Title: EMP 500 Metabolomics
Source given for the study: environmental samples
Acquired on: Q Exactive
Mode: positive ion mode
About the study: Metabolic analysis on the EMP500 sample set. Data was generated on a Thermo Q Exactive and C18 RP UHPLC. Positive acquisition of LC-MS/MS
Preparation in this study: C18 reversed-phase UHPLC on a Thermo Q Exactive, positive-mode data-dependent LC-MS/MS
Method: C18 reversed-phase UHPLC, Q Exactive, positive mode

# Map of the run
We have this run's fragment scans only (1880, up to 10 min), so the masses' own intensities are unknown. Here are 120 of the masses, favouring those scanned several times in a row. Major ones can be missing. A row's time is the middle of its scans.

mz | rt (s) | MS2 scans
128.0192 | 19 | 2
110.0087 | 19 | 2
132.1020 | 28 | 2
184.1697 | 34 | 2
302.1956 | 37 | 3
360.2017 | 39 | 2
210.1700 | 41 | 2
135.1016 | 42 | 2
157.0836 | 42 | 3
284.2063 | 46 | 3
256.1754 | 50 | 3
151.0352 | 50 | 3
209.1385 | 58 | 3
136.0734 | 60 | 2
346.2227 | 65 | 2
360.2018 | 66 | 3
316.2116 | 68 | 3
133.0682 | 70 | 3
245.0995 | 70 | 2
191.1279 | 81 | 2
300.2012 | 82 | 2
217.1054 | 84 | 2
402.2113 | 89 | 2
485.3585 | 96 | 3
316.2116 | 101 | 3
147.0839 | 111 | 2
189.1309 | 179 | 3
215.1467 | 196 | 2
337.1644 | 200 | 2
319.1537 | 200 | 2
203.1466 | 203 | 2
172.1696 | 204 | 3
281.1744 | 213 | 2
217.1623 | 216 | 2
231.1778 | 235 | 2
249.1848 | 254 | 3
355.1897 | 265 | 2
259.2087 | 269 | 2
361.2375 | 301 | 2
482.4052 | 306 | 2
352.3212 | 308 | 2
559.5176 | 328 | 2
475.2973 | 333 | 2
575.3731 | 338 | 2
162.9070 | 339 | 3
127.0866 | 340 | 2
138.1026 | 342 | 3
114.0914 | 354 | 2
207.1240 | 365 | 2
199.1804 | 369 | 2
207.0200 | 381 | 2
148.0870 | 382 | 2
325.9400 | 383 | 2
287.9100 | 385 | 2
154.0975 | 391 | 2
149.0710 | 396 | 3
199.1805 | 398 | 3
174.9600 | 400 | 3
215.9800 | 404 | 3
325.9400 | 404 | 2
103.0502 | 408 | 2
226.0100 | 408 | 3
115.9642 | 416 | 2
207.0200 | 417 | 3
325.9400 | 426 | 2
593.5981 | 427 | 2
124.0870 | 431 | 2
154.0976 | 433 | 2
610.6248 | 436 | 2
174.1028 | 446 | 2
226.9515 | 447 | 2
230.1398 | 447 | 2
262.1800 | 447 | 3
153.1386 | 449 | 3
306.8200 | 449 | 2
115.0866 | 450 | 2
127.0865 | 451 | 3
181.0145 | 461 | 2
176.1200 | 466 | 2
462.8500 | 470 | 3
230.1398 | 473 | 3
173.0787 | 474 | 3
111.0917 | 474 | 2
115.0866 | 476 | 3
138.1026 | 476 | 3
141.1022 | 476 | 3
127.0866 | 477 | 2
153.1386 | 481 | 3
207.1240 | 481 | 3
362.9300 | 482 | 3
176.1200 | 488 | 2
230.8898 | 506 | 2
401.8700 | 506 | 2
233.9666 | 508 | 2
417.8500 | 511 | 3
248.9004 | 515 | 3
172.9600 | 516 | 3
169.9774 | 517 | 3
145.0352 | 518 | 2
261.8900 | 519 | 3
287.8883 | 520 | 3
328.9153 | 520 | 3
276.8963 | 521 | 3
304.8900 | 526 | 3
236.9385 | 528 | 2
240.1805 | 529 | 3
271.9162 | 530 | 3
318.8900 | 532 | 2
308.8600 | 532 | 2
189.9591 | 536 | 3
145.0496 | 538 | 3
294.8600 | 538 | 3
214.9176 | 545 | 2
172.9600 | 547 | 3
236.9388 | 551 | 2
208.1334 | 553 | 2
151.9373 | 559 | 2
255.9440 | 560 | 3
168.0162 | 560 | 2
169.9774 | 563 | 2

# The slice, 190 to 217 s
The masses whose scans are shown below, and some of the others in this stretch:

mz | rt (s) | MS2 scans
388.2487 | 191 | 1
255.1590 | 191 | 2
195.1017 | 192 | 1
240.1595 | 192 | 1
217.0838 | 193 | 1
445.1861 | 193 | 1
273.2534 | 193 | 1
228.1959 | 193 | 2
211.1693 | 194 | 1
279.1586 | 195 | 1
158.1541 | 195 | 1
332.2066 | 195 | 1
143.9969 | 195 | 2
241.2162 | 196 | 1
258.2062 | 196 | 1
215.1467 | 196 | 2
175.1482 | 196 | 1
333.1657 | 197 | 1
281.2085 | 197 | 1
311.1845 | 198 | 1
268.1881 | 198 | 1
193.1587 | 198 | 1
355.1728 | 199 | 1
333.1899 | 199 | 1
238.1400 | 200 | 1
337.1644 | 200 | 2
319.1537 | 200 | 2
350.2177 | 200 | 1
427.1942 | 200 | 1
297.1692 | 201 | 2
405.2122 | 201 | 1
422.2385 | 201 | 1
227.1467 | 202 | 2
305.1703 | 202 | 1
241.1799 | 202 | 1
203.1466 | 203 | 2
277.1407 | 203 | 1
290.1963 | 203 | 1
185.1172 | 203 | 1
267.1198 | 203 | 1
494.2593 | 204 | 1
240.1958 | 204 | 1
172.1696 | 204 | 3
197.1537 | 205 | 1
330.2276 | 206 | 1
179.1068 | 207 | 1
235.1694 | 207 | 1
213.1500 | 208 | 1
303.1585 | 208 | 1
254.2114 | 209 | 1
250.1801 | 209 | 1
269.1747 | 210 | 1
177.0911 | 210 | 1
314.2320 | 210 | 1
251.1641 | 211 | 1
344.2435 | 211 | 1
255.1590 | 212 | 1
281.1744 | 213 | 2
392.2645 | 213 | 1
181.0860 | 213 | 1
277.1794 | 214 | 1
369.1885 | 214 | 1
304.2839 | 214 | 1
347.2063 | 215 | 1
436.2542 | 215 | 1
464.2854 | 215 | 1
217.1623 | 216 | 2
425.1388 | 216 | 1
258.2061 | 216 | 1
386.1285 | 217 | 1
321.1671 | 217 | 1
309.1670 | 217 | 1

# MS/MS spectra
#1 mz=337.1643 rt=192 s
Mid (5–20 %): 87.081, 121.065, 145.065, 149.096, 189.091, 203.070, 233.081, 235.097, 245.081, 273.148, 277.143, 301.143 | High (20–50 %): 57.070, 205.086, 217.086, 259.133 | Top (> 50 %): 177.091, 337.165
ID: C18H25O6+; most likely C18H24O6 as [M+H]+. No structure assigned. (p = 0.86).
Annotated peaks: 57.070 C4H9+; 87.081 C5H11O+; 121.065 C8H9O+; 145.065 C10H9O+ (C8H16O5 lost); 149.096 C10H13O+ (C8H12O5 lost); 177.091 C11H13O2+ (C7H12O4 lost); 189.091 C12H13O2+ (C6H12O4 lost); 203.070 C12H11O3+ (C6H14O3 lost); 205.086 C12H13O3+ (C6H12O3 lost); 217.086 C13H13O3+ (C5H12O3 lost); 233.081 C13H13O4+ (C5H12O2 lost); 235.097 C13H15O4+ (C5H10O2 lost); 259.133 C16H19O3+ (C2H6O3 lost); 273.148 C17H21O3+ (CH2O2 + H2O lost); 277.143 C16H21O4+ (C2H4O2 lost); 301.143 C18H21O4+ (2 H2O lost); 337.165 C18H25O6+ (precursor)

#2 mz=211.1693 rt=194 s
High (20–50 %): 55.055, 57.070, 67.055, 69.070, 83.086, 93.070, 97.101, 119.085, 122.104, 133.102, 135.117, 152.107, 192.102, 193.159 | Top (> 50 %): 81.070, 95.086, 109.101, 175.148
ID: Probably FA 13:1;O, C13H24O3, as [M+H-H2O]+. (p = 0.72).
Annotated peaks: 55.055 C4H7+ (C9H16O2 lost); 57.070 C4H9+ (C9H14O2 lost); 67.055 C5H7+ (C8H16O2 lost); 69.070 C5H9+ (C8H14O2 lost); 81.070 C6H9+ (C7H14O2 lost); 83.086 C6H11+ (C7H12O2 lost); 93.070 C7H9+ (C6H14O2 lost); 95.086 C7H11+ (C6H12O2 lost); 97.101 C7H13+ (C6H10O2 lost); 109.101 C8H13+ (C5H10O2 lost); 133.102 C10H13+; 135.117 C10H15+ (C3H8O2 lost); 175.148 C13H19+ (2 H2O lost); 193.159 C13H21O+ (H2O lost)

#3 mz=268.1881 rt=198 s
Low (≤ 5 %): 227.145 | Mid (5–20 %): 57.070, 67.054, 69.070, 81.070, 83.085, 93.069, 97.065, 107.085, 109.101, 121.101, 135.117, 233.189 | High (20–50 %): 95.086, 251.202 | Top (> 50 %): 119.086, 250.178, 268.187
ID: Neutral losses: H2O to 250.178. By mass alone: 83.085 C6H11+, 69.070 C5H9+, 67.054 C5H7+, 57.070 C4H9+. No confident formula. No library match.

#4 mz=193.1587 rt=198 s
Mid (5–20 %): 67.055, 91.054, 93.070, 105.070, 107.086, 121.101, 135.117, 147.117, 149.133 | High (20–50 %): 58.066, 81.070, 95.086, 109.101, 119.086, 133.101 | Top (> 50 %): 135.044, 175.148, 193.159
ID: Appears at about the same time as scan 2, and together they fit one molecule, C13H24O3, as [M+H-H2O]+ there and [M+H-2H2O]+ here. That would make the ion C13H21O+.
Annotated peaks: 67.055 C5H7+ (C8H14O lost); 81.070 C6H9+ (C7H12O lost); 91.054 C7H7+ (C6H14O lost); 93.070 C7H9+ (C6H12O lost); 95.086 C7H11+ (C6H10O lost); 105.070 C8H9+ (C5H12O lost); 107.086 C8H11+ (C5H10O lost); 109.101 C8H13+ (C5H8O lost); 119.086 C9H11+ (C4H10O lost); 121.101 C9H13+ (C4H8O lost); 133.101 C10H13+ (C3H8O lost); 135.117 C10H15+ (C3H6O lost); 147.117 C11H15+ (C2H6O lost); 149.133 C11H17+ (C2H4O lost); 175.148 C13H19+ (H2O lost); 193.159 C13H21O+ (precursor)

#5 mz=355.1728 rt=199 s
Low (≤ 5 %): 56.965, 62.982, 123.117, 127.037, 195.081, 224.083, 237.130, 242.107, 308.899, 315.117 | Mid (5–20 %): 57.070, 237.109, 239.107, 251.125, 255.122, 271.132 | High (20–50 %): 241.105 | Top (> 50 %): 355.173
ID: Ion formula probably C16H28NaO7+. (p = 0.72).
Annotated peaks: 57.070 C4H9+; 123.117 C9H15+; 127.037 C4H8NaO3+; 241.105 C10H18NaO5+ (C6H10O2 lost); 251.125 C12H20NaO4+ (C4H8O3 lost); 255.122 C11H20NaO5+ (C5H8O2 lost); 355.173 C16H28NaO7+ (precursor)

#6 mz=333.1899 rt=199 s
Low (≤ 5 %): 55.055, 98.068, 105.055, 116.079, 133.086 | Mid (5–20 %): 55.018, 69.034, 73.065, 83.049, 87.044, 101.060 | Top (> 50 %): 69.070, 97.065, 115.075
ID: C16H29O7+; most likely C16H28O7 as [M+H]+. No structure assigned. (p = 0.89).
Annotated peaks: 55.018 C3H3O+; 69.034 C4H5O+; 69.070 C5H9+; 73.065 C4H9O+; 83.049 C5H7O+; 87.044 C4H7O2+; 97.065 C6H9O+; 101.060 C5H9O2+; 115.075 C6H11O2+

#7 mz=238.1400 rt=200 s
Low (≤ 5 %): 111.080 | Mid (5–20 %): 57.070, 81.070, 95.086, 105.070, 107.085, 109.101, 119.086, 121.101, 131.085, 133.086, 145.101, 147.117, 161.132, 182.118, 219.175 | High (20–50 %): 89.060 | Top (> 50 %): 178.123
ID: By mass alone: 161.132 C12H17+, 109.101 C8H13+, 95.086 C7H11+, 89.060 C4H9O2+, 81.070 C6H9+, 57.070 C4H9+. Commonly read as 89.060 (polyethylene glycol unit), though other structures fit. No confident formula. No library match.

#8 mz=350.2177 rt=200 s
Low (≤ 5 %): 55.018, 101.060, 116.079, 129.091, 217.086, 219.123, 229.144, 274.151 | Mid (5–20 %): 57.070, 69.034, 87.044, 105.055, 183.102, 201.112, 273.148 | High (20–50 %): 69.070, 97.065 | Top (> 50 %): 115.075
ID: Elutes with scan 6, and together they fit one molecule, C16H28O7, as [M+H]+ there and [M+NH4]+ here. The ion is then C16H32NO7+.
Annotated peaks: 57.070 C4H9+; 69.034 C4H5O+; 69.070 C5H9+; 87.044 C4H7O2+; 97.065 C6H9O+; 105.055 C4H9O3+; 115.075 C6H11O2+; 129.091 C7H13O2+; 183.102 C10H15O3+; 201.112 C10H17O4+ (C6H15NO3 lost)

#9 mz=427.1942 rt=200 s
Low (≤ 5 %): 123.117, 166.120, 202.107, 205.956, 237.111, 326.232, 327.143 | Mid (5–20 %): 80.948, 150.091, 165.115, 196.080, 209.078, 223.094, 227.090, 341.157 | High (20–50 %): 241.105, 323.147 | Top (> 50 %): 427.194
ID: Ion formula probably C19H32NaO9+. (p = 0.79).
Annotated peaks: 123.117 C9H15+; 209.078 C9H14NaO4+; 223.094 C10H16NaO4+; 227.090 C9H16NaO5+; 237.111 C11H18NaO4+ (C8H14O5 lost); 241.105 C10H18NaO5+ (C9H14O4 lost); 323.147 C15H24NaO6+ (C4H8O3 lost); 341.157 C15H26NaO7+ (C4H6O2 lost); 427.194 C19H32NaO9+ (precursor)

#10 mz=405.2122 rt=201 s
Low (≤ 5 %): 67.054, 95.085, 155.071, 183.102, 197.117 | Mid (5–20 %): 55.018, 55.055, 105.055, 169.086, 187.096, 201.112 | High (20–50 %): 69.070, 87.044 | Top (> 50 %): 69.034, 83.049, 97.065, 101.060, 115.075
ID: Ion formula probably C19H33O9+. (p = 0.51).
Annotated peaks: 55.018 C3H3O+; 55.055 C4H7+; 69.034 C4H5O+; 69.070 C5H9+; 83.049 C5H7O+; 87.044 C4H7O2+; 97.065 C6H9O+; 101.060 C5H9O2+; 105.055 C4H9O3+; 115.075 C6H11O2+; 155.071 C8H11O3+; 169.086 C9H13O3+; 183.102 C10H15O3+; 187.096 C9H15O4+; 197.117 C11H17O3+; 201.112 C10H17O4+

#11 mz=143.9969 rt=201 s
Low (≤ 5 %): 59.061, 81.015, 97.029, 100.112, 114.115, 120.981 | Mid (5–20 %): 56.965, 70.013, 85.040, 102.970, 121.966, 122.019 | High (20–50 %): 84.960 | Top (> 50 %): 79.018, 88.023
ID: By mass alone: 79.018 C5H3O+. No confident formula. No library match.

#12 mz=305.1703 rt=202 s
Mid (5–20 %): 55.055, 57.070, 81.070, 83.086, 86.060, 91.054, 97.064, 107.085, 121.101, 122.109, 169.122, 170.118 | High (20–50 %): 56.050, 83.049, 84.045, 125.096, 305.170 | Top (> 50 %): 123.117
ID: Ion formula probably C16H26NaO4+. A better scan would help confirm this. (p = 0.71).
Annotated peaks: 55.055 C4H7+; 57.070 C4H9+; 81.070 C6H9+; 83.049 C5H7O+; 83.086 C6H11+; 91.054 C7H7+; 97.064 C6H9O+; 107.085 C8H11+ (C8H15NaO4 lost); 121.101 C9H13+ (C7H13NaO4 lost); 123.117 C9H15+ (C7H11NaO4 lost); 125.096 C8H13O+ (C8H13NaO3 lost); 169.122 C10H17O2+ (C6H9NaO2 lost); 305.170 C16H26NaO4+ (precursor)

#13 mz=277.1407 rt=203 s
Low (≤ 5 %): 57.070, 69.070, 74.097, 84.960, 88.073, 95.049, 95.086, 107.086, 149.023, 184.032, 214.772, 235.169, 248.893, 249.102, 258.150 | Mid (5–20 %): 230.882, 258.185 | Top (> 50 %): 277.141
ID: Ion formula probably C14H22NaO4+. A better scan would help confirm this.

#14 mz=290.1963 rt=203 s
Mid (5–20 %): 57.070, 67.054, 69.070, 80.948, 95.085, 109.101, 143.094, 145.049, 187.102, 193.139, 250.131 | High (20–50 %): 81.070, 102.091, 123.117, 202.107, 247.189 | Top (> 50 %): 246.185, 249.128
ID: Ion formula probably C14H28NO5+. This ion alone may not settle the call. Some main peaks are unassigned, so the spectrum may be mixed.

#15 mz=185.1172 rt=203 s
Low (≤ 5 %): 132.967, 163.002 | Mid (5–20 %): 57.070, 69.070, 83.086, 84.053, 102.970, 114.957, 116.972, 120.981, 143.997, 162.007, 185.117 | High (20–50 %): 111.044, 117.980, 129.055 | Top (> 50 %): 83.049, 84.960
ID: C10H17O3+; most likely C10H16O3 as [M+H]+. No structure assigned. (p = 0.74).
Annotated peaks: 57.070 C4H9+ (C6H8O3 lost); 69.070 C5H9+ (C5H8O3 lost); 83.049 C5H7O+ (C5H10O2 lost); 83.086 C6H11+ (C4H6O3 lost); 111.044 C6H7O2+ (C4H10O lost); 129.055 C6H9O3+ (C4H8 lost); 185.117 C10H17O3+ (precursor)

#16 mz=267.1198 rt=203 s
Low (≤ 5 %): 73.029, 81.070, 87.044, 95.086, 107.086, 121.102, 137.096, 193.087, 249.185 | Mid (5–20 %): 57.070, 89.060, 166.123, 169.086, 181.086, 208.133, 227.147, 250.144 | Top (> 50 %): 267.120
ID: Ion formula probably C12H20NaO5+. This ion alone may not settle the call. (p = 0.65).
Annotated peaks: 57.070 C4H9+; 73.029 C3H5O2+ (C9H15NaO3 lost); 81.070 C6H9+ (C6H11NaO5 lost); 87.044 C4H7O2+ (C8H13NaO3 lost); 89.060 C4H9O2+ (C8H11NaO3 lost); 95.086 C7H11+ (C5H9NaO5 lost); 107.086 C8H11+ (C4H9NaO5 lost); 121.102 C9H13+ (C3H7NaO5 lost); 137.096 C9H13O+ (C3H7NaO4 lost); 169.086 C9H13O3+ (C3H7NaO2 lost); 181.086 C10H13O3+; 193.087 C11H13O3+; 267.120 C12H20NaO5+ (precursor)

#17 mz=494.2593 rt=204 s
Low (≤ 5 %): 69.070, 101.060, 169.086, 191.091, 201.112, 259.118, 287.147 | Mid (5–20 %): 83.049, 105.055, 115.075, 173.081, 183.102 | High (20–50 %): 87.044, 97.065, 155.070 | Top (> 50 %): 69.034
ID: C22H40NO11+; most likely C22H36O11 as [M+NH4]+. No structure assigned. (p = 0.95). Likely class: Carboxylic acids and derivatives.
Annotated peaks: 69.034 C4H5O+; 69.070 C5H9+; 83.049 C5H7O+; 87.044 C4H7O2+; 97.065 C6H9O+; 101.060 C5H9O2+; 105.055 C4H9O3+; 115.075 C6H11O2+; 155.070 C8H11O3+; 173.081 C8H13O4+; 183.102 C10H15O3+; 201.112 C10H17O4+

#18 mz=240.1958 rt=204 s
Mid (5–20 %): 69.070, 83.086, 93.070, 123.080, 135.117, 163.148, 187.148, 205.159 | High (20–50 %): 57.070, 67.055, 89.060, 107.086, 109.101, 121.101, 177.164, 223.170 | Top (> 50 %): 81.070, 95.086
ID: Composition C14H26NO2+; not identified further. (p = 0.99).
Annotated peaks: 57.070 C4H9+ (C10H17NO2 lost); 67.055 C5H7+ (C9H19NO2 lost); 69.070 C5H9+ (C9H17NO2 lost); 81.070 C6H9+ (C8H17NO2 lost); 83.086 C6H11+ (C8H15NO2 lost); 93.070 C7H9+ (C7H17NO2 lost); 95.086 C7H11+ (C7H15NO2 lost); 107.086 C8H11+ (C6H15NO2 lost); 109.101 C8H13+ (C6H13NO2 lost); 121.101 C9H13+ (C5H13NO2 lost); 123.080 C8H11O+ (C6H15NO lost); 135.117 C10H15+ (C4H11NO2 lost); 163.148 C12H19+ (C2H7NO2 lost); 177.164 C13H21+ (CH5NO2 lost); 187.148 C14H19+ (2 H2O + NH3 lost); 205.159 C14H21O+ (H2O + NH3 lost); 223.170 C14H23O2+ (NH3 lost)

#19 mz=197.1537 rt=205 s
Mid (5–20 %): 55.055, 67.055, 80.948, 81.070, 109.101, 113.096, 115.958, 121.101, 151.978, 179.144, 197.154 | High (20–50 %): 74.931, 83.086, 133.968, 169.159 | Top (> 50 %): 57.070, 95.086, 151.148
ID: C12H21O2+; most likely C12H20O2 as [M+H]+. No structure assigned. (p = 0.72).
Annotated peaks: 55.055 C4H7+ (C8H14O2 lost); 57.070 C4H9+ (C8H12O2 lost); 67.055 C5H7+ (C7H14O2 lost); 81.070 C6H9+ (C6H12O2 lost); 83.086 C6H11+ (C6H10O2 lost); 95.086 C7H11+ (C5H10O2 lost); 109.101 C8H13+ (C4H8O2 lost); 113.096 C7H13O+ (C5H8O lost); 121.101 C9H13+ (C3H8O2 lost); 151.148 C11H19+ (CH2O2 lost); 169.159 C11H21O+ (CO lost); 179.144 C12H19O+ (H2O lost); 197.154 C12H21O2+ (precursor)

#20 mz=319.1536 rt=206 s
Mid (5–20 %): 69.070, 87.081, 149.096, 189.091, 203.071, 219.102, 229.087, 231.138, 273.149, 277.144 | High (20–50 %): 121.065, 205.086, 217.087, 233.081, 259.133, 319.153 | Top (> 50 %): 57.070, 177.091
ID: This mass peaks at the same time as that of scan 1, and together they fit one molecule, C18H24O6, as [M+H]+ there and [M+H-H2O]+ here. So this ion is probably C18H23O5+.
Annotated peaks: 57.070 C4H9+; 69.070 C5H9+; 87.081 C5H11O+; 121.065 C8H9O+ (C10H14O4 lost); 149.096 C10H13O+ (C8H10O4 lost); 177.091 C11H13O2+ (C7H10O3 lost); 189.091 C12H13O2+ (C6H10O3 lost); 203.071 C12H11O3+ (C6H12O2 lost); 205.086 C12H13O3+ (C6H10O2 lost); 217.087 C13H13O3+ (C5H10O2 lost); 219.102 C13H15O3+ (C5H8O2 lost); 229.087 C14H13O3+ (C4H10O2 lost); 231.138 C15H19O2+ (C3H4O3 lost); 233.081 C13H13O4+ (C5H10O lost); 259.133 C16H19O3+ (C2H4O2 lost); 273.149 C17H21O3+ (CH2O2 lost); 277.144 C16H21O4+ (C2H2O lost); 319.153 C18H23O5+ (precursor)

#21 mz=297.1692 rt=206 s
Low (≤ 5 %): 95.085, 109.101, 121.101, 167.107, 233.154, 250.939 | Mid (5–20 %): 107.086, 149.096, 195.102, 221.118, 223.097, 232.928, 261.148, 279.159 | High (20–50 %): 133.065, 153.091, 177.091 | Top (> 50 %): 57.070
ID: C16H25O5+; most likely C16H24O5 as [M+H]+. No structure assigned. (p = 0.85).
Annotated peaks: 57.070 C4H9+; 95.085 C7H11+; 107.086 C8H11+ (C8H14O5 lost); 133.065 C9H9O+ (C7H16O4 lost); 149.096 C10H13O+ (C6H12O4 lost); 153.091 C9H13O2+ (C7H12O3 lost); 167.107 C10H15O2+ (C6H10O3 lost); 177.091 C11H13O2+ (C5H12O3 lost); 195.102 C11H15O3+ (C5H10O2 lost); 221.118 C13H17O3+ (C3H8O2 lost); 223.097 C12H15O4+ (C4H10O lost); 233.154 C15H21O2+ (CH2O2 + H2O lost); 261.148 C16H21O3+ (2 H2O lost); 279.159 C16H23O4+ (H2O lost)

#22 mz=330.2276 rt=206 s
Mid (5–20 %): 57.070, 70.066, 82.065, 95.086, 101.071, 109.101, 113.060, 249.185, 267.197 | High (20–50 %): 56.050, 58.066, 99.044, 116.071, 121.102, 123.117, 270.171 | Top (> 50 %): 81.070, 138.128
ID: Composition C17H32NO5+; not identified further. (p = 0.97).
Annotated peaks: 56.050 C3H6N+; 57.070 C4H9+; 58.066 C3H8N+; 70.066 C4H8N+; 81.070 C6H9+; 82.065 C5H8N+; 95.086 C7H11+; 99.044 C5H7O2+; 109.101 C8H13+; 113.060 C6H9O2+; 116.071 C5H10NO2+; 121.102 C9H13+; 123.117 C9H15+; 138.128 C9H16N+ (C8H16O5 lost); 249.185 C16H25O2+; 267.197 C16H27O3+ (CH5NO2 lost); 270.171 C14H24NO4+ (C3H8O lost)

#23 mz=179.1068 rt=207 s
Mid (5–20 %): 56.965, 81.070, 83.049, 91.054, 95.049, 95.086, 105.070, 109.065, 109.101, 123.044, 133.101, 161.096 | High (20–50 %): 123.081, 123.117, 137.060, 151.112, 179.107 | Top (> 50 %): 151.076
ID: Composition C11H15O2+; not identified further. (p = 1.00).
Annotated peaks: 81.070 C6H9+ (C5H6O2 lost); 83.049 C5H7O+ (C6H8O lost); 91.054 C7H7+ (C4H8O2 lost); 95.049 C6H7O+ (C5H8O lost); 95.086 C7H11+ (C4H4O2 lost); 105.070 C8H9+ (C3H6O2 lost); 109.065 C7H9O+ (C4H6O lost); 109.101 C8H13+ (C3H2O2 lost); 123.044 C7H7O2+ (C4H8 lost); 123.081 C8H11O+ (C3H4O lost); 123.117 C9H15+ (C2O2 lost); 133.101 C10H13+ (CH2O2 lost); 137.060 C8H9O2+ (C3H6 lost); 151.076 C9H11O2+ (C2H4 lost); 151.112 C10H15O+ (CO lost); 161.096 C11H13O+ (H2O lost); 179.107 C11H15O2+ (precursor)

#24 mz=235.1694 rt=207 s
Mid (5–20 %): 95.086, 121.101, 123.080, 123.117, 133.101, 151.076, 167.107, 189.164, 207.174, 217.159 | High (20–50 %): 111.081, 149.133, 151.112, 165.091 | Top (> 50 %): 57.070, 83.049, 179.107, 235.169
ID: C15H23O2+; most likely C15H22O2 as [M+H]+. No structure assigned. (p = 0.83).
Annotated peaks: 57.070 C4H9+ (C11H14O2 lost); 83.049 C5H7O+ (C10H16O lost); 95.086 C7H11+ (C8H12O2 lost); 111.081 C7H11O+ (C8H12O lost); 121.101 C9H13+ (C6H10O2 lost); 123.080 C8H11O+ (C7H12O lost); 123.117 C9H15+ (C6H8O2 lost); 133.101 C10H13+ (C5H10O2 lost); 149.133 C11H17+ (C4H6O2 lost); 151.076 C9H11O2+ (C6H12 lost); 151.112 C10H15O+ (C5H8O lost); 165.091 C10H13O2+ (C5H10 lost); 167.107 C10H15O2+ (C5H8 lost); 179.107 C11H15O2+ (C4H8 lost); 189.164 C14H21+ (CH2O2 lost); 207.174 C14H23O+ (CO lost); 217.159 C15H21O+ (H2O lost); 235.169 C15H23O2+ (precursor)
Chance of each structure for C15H22O2 [M+H]+: 0.06 CC(C)=CC(=O)CC(C)C1C=C(C)C(O)=CC1; 0.06 3,7-dimethyl-6-(3-methylbut-2-enoyl)cyclooct-2-en-1-one, CC(C)=CC(=O)C1CCC(C)=CC(=O)CC1C; 0.04 CC(C)=CC(=O)CC(C)C1C=C(O)C(C)=CC1; 0.84 something else

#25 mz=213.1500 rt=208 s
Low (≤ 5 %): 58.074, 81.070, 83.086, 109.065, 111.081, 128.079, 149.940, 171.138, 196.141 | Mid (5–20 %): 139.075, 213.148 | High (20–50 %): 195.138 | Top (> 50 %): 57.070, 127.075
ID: C12H21O3+; most likely C12H20O3 as [M+H]+. No structure assigned. (p = 0.89).
Annotated peaks: 57.070 C4H9+ (C8H12O3 lost); 83.086 C6H11+ (C6H10O3 lost); 127.075 C7H11O2+ (C5H10O lost); 139.075 C8H11O2+ (C4H10O lost); 195.138 C12H19O2+ (H2O lost); 213.148 C12H21O3+ (precursor)

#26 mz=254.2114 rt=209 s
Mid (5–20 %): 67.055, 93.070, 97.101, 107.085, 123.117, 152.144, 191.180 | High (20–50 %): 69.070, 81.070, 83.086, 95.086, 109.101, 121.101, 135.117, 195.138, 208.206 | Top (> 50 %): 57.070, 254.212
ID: Composition C15H28NO2+; not identified further. (p = 1.00).
Annotated peaks: 57.070 C4H9+ (C11H19NO2 lost); 67.055 C5H7+ (C10H21NO2 lost); 69.070 C5H9+ (C10H19NO2 lost); 81.070 C6H9+ (C9H19NO2 lost); 83.086 C6H11+ (C9H17NO2 lost); 93.070 C7H9+ (C8H19NO2 lost); 95.086 C7H11+ (C8H17NO2 lost); 97.101 C7H13+ (C8H15NO2 lost); 107.085 C8H11+ (C7H17NO2 lost); 109.101 C8H13+ (C7H15NO2 lost); 121.101 C9H13+ (C6H15NO2 lost); 123.117 C9H15+ (C6H13NO2 lost); 135.117 C10H15+ (C5H13NO2 lost); 152.144 C10H18N+ (C5H10O2 lost); 191.180 C14H23+ (CH5NO2 lost); 195.138 C12H19O2+ (C3H9N lost); 208.206 C14H26N+ (CH2O2 lost); 254.212 C15H28NO2+ (precursor)

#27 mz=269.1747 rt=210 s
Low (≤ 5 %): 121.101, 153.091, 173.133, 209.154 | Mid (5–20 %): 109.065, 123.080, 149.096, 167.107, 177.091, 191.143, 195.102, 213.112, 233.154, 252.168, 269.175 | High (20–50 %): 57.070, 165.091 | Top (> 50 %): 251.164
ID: Level 3: related to the [M+H]+ ion of 2-((1S)-1-Hydroxypentyl)-4-methoxy-2,3-dihydropyran-6-one, CCCCC(O)C1CC(OC)=CC(=O)O1, with +C4H6 (+54.0470 Da). Ion C15H25O4+, neutral C15H24O4. Treat the relationship as a lead only.
Annotated peaks: 57.070 C4H9+; 109.065 C7H9O+ (C8H16O3 lost); 121.101 C9H13+ (C6H12O4 lost); 123.080 C8H11O+ (C7H14O3 lost); 149.096 C10H13O+ (C5H12O3 lost); 165.091 C10H13O2+ (C5H12O2 lost); 167.107 C10H15O2+ (C5H10O2 lost); 173.133 C13H17+; 191.143 C13H19O+ (C2H6O3 lost); 195.102 C11H15O3+ (C4H10O lost); 209.154 C13H21O2+ (C2H4O2 lost); 233.154 C15H21O2+ (2 H2O lost); 251.164 C15H23O3+ (H2O lost); 269.175 C15H25O4+ (precursor)

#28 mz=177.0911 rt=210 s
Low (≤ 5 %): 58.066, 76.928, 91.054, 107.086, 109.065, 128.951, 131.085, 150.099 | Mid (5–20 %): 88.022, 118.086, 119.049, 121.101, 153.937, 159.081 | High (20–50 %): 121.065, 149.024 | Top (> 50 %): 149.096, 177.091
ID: Composition C11H13O2+; not identified further. (p = 1.00).
Annotated peaks: 91.054 C7H7+ (C4H6O2 lost); 119.049 C8H7O+ (C3H6O lost); 121.065 C8H9O+ (C3H4O lost); 121.101 C9H13+ (C2O2 lost); 131.085 C10H11+ (CH2O2 lost); 149.096 C10H13O+ (CO lost); 159.081 C11H11O+ (H2O lost); 177.091 C11H13O2+ (precursor)
Chance of each structure for C11H12O2 [M+H]+: 0.10 Allyl phenylacetate, C=CCOC(=O)Cc1ccccc1; 0.90 something else

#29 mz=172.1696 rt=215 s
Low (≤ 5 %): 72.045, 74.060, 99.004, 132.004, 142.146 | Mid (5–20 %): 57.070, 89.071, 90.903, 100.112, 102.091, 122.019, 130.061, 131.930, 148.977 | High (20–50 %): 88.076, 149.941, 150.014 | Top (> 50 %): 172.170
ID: C10H22NO+; most likely C10H21NO as [M+H]+. No structure assigned.

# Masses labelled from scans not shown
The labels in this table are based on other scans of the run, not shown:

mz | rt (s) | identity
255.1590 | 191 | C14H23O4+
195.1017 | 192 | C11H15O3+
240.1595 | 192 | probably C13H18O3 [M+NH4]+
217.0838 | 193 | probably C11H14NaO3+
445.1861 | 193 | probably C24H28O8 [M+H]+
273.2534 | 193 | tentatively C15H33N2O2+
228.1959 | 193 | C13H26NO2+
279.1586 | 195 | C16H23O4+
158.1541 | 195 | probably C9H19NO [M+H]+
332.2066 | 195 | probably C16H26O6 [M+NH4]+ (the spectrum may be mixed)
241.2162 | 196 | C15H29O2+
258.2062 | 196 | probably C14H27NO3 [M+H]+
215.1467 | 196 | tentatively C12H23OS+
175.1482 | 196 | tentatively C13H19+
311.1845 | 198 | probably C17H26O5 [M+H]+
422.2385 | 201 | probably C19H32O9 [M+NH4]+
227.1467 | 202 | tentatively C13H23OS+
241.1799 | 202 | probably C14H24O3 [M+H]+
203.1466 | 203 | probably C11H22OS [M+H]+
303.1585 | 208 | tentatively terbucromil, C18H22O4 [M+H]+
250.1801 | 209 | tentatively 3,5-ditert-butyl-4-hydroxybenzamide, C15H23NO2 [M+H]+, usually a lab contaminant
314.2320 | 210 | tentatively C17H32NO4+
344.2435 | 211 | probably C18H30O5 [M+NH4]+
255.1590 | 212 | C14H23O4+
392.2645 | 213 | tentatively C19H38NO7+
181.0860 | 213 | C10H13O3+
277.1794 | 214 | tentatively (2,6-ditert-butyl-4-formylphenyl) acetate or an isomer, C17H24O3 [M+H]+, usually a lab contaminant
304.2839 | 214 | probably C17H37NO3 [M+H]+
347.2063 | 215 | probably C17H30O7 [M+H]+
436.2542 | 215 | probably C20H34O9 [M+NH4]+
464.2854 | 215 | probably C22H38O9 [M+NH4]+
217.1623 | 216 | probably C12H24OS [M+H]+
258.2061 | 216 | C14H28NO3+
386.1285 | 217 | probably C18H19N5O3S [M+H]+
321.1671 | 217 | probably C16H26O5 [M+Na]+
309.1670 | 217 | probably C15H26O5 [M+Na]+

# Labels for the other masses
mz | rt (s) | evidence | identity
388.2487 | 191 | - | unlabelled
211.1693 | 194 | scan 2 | likely FA 13:1;O, C13H24O3 [M+H-H2O]+
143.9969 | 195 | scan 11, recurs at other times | unlabelled (perhaps background, or a peak's tail)
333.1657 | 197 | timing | probably [M+Na]+ of the molecule that gives 311.1845 (C17H26O5)
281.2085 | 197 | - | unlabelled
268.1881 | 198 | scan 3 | unlabelled
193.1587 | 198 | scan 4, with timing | probably [M+H-2H2O]+ of the molecule that gives 211.1693 (likely FA 13:1;O)
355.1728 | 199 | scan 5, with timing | probably [M+Na]+ of the molecule that gives 333.1899 (C16H28O7)
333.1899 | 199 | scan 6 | probably C16H28O7 [M+H]+
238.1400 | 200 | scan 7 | unlabelled
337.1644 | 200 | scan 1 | probably C18H24O6 [M+H]+
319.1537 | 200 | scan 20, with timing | probably [M+H-H2O]+ of the molecule that gives 337.1644 (C18H24O6)
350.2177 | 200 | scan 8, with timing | probably [M+NH4]+ of the molecule that gives 333.1899 (C16H28O7)
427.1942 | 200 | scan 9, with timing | probably [M+Na]+ of the molecule that gives 422.2385 (C19H32O9)
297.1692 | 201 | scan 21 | probably C16H24O5 [M+H]+
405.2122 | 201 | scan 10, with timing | probably [M+H]+ of the molecule that gives 422.2385 (C19H32O9)
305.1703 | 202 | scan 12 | tentatively C16H26NaO4+
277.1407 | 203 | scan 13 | tentatively C14H22NaO4+
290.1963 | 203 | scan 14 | tentatively C14H28NO5+ (the spectrum may be mixed)
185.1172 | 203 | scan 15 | probably C10H16O3 [M+H]+
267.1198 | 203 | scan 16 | tentatively C12H20NaO5+
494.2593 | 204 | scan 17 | probably C22H36O11 [M+NH4]+
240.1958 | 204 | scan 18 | C14H26NO2+
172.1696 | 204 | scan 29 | probably C10H21NO [M+H]+
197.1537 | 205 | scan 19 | probably C12H20O2 [M+H]+
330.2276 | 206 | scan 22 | C17H32NO5+
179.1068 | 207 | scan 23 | C11H15O2+
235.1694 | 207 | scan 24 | probably C15H22O2 [M+H]+
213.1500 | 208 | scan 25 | probably C12H20O3 [M+H]+
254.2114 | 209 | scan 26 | C15H28NO2+
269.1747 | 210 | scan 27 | probably C15H24O4 [M+H]+
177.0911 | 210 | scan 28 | C11H13O2+
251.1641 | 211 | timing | probably [M+H-H2O]+ of the molecule that gives 269.1747 (C15H24O4)
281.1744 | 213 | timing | probably [M+H-H2O]+ of the molecule that gives 321.1671 (C16H26O5)
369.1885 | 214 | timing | probably [M+Na]+ of the molecule that gives 347.2063 (C17H30O7)
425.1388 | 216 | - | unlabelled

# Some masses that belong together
- At 194 s, 2 masses probably come from one molecule, likely FA 13:1;O (C13H24O3): 211.1693 [M+H-H2O]+ and 193.1587 [M+H-2H2O]+.
- At 198 s, 2 masses probably come from one molecule, C17H26O5: 311.1845 [M+H]+ and 333.1657 [M+Na]+.
- At 199 s, 3 masses probably come from one molecule, C16H28O7: 333.1899 [M+H]+, 355.1728 [M+Na]+ and 350.2177 [M+NH4]+.
- At 200 s, 2 masses probably come from one molecule, C18H24O6: 337.1644 [M+H]+ and 319.1537 [M+H-H2O]+.
- At 201 s, 3 masses probably come from one molecule, C19H32O9: 422.2385 [M+NH4]+, 405.2122 [M+H]+ and 427.1942 [M+Na]+.
- At 210 s, 2 masses probably come from one molecule, C15H24O4: 269.1747 [M+H]+ and 251.1641 [M+H-H2O]+.
- At 215 s, 2 masses probably come from one molecule, C17H30O7: 347.2063 [M+H]+ and 369.1885 [M+Na]+.
- At 217 s, 2 masses probably come from one molecule, C16H26O5: 321.1671 [M+Na]+ and 281.1744 [M+H-H2O]+.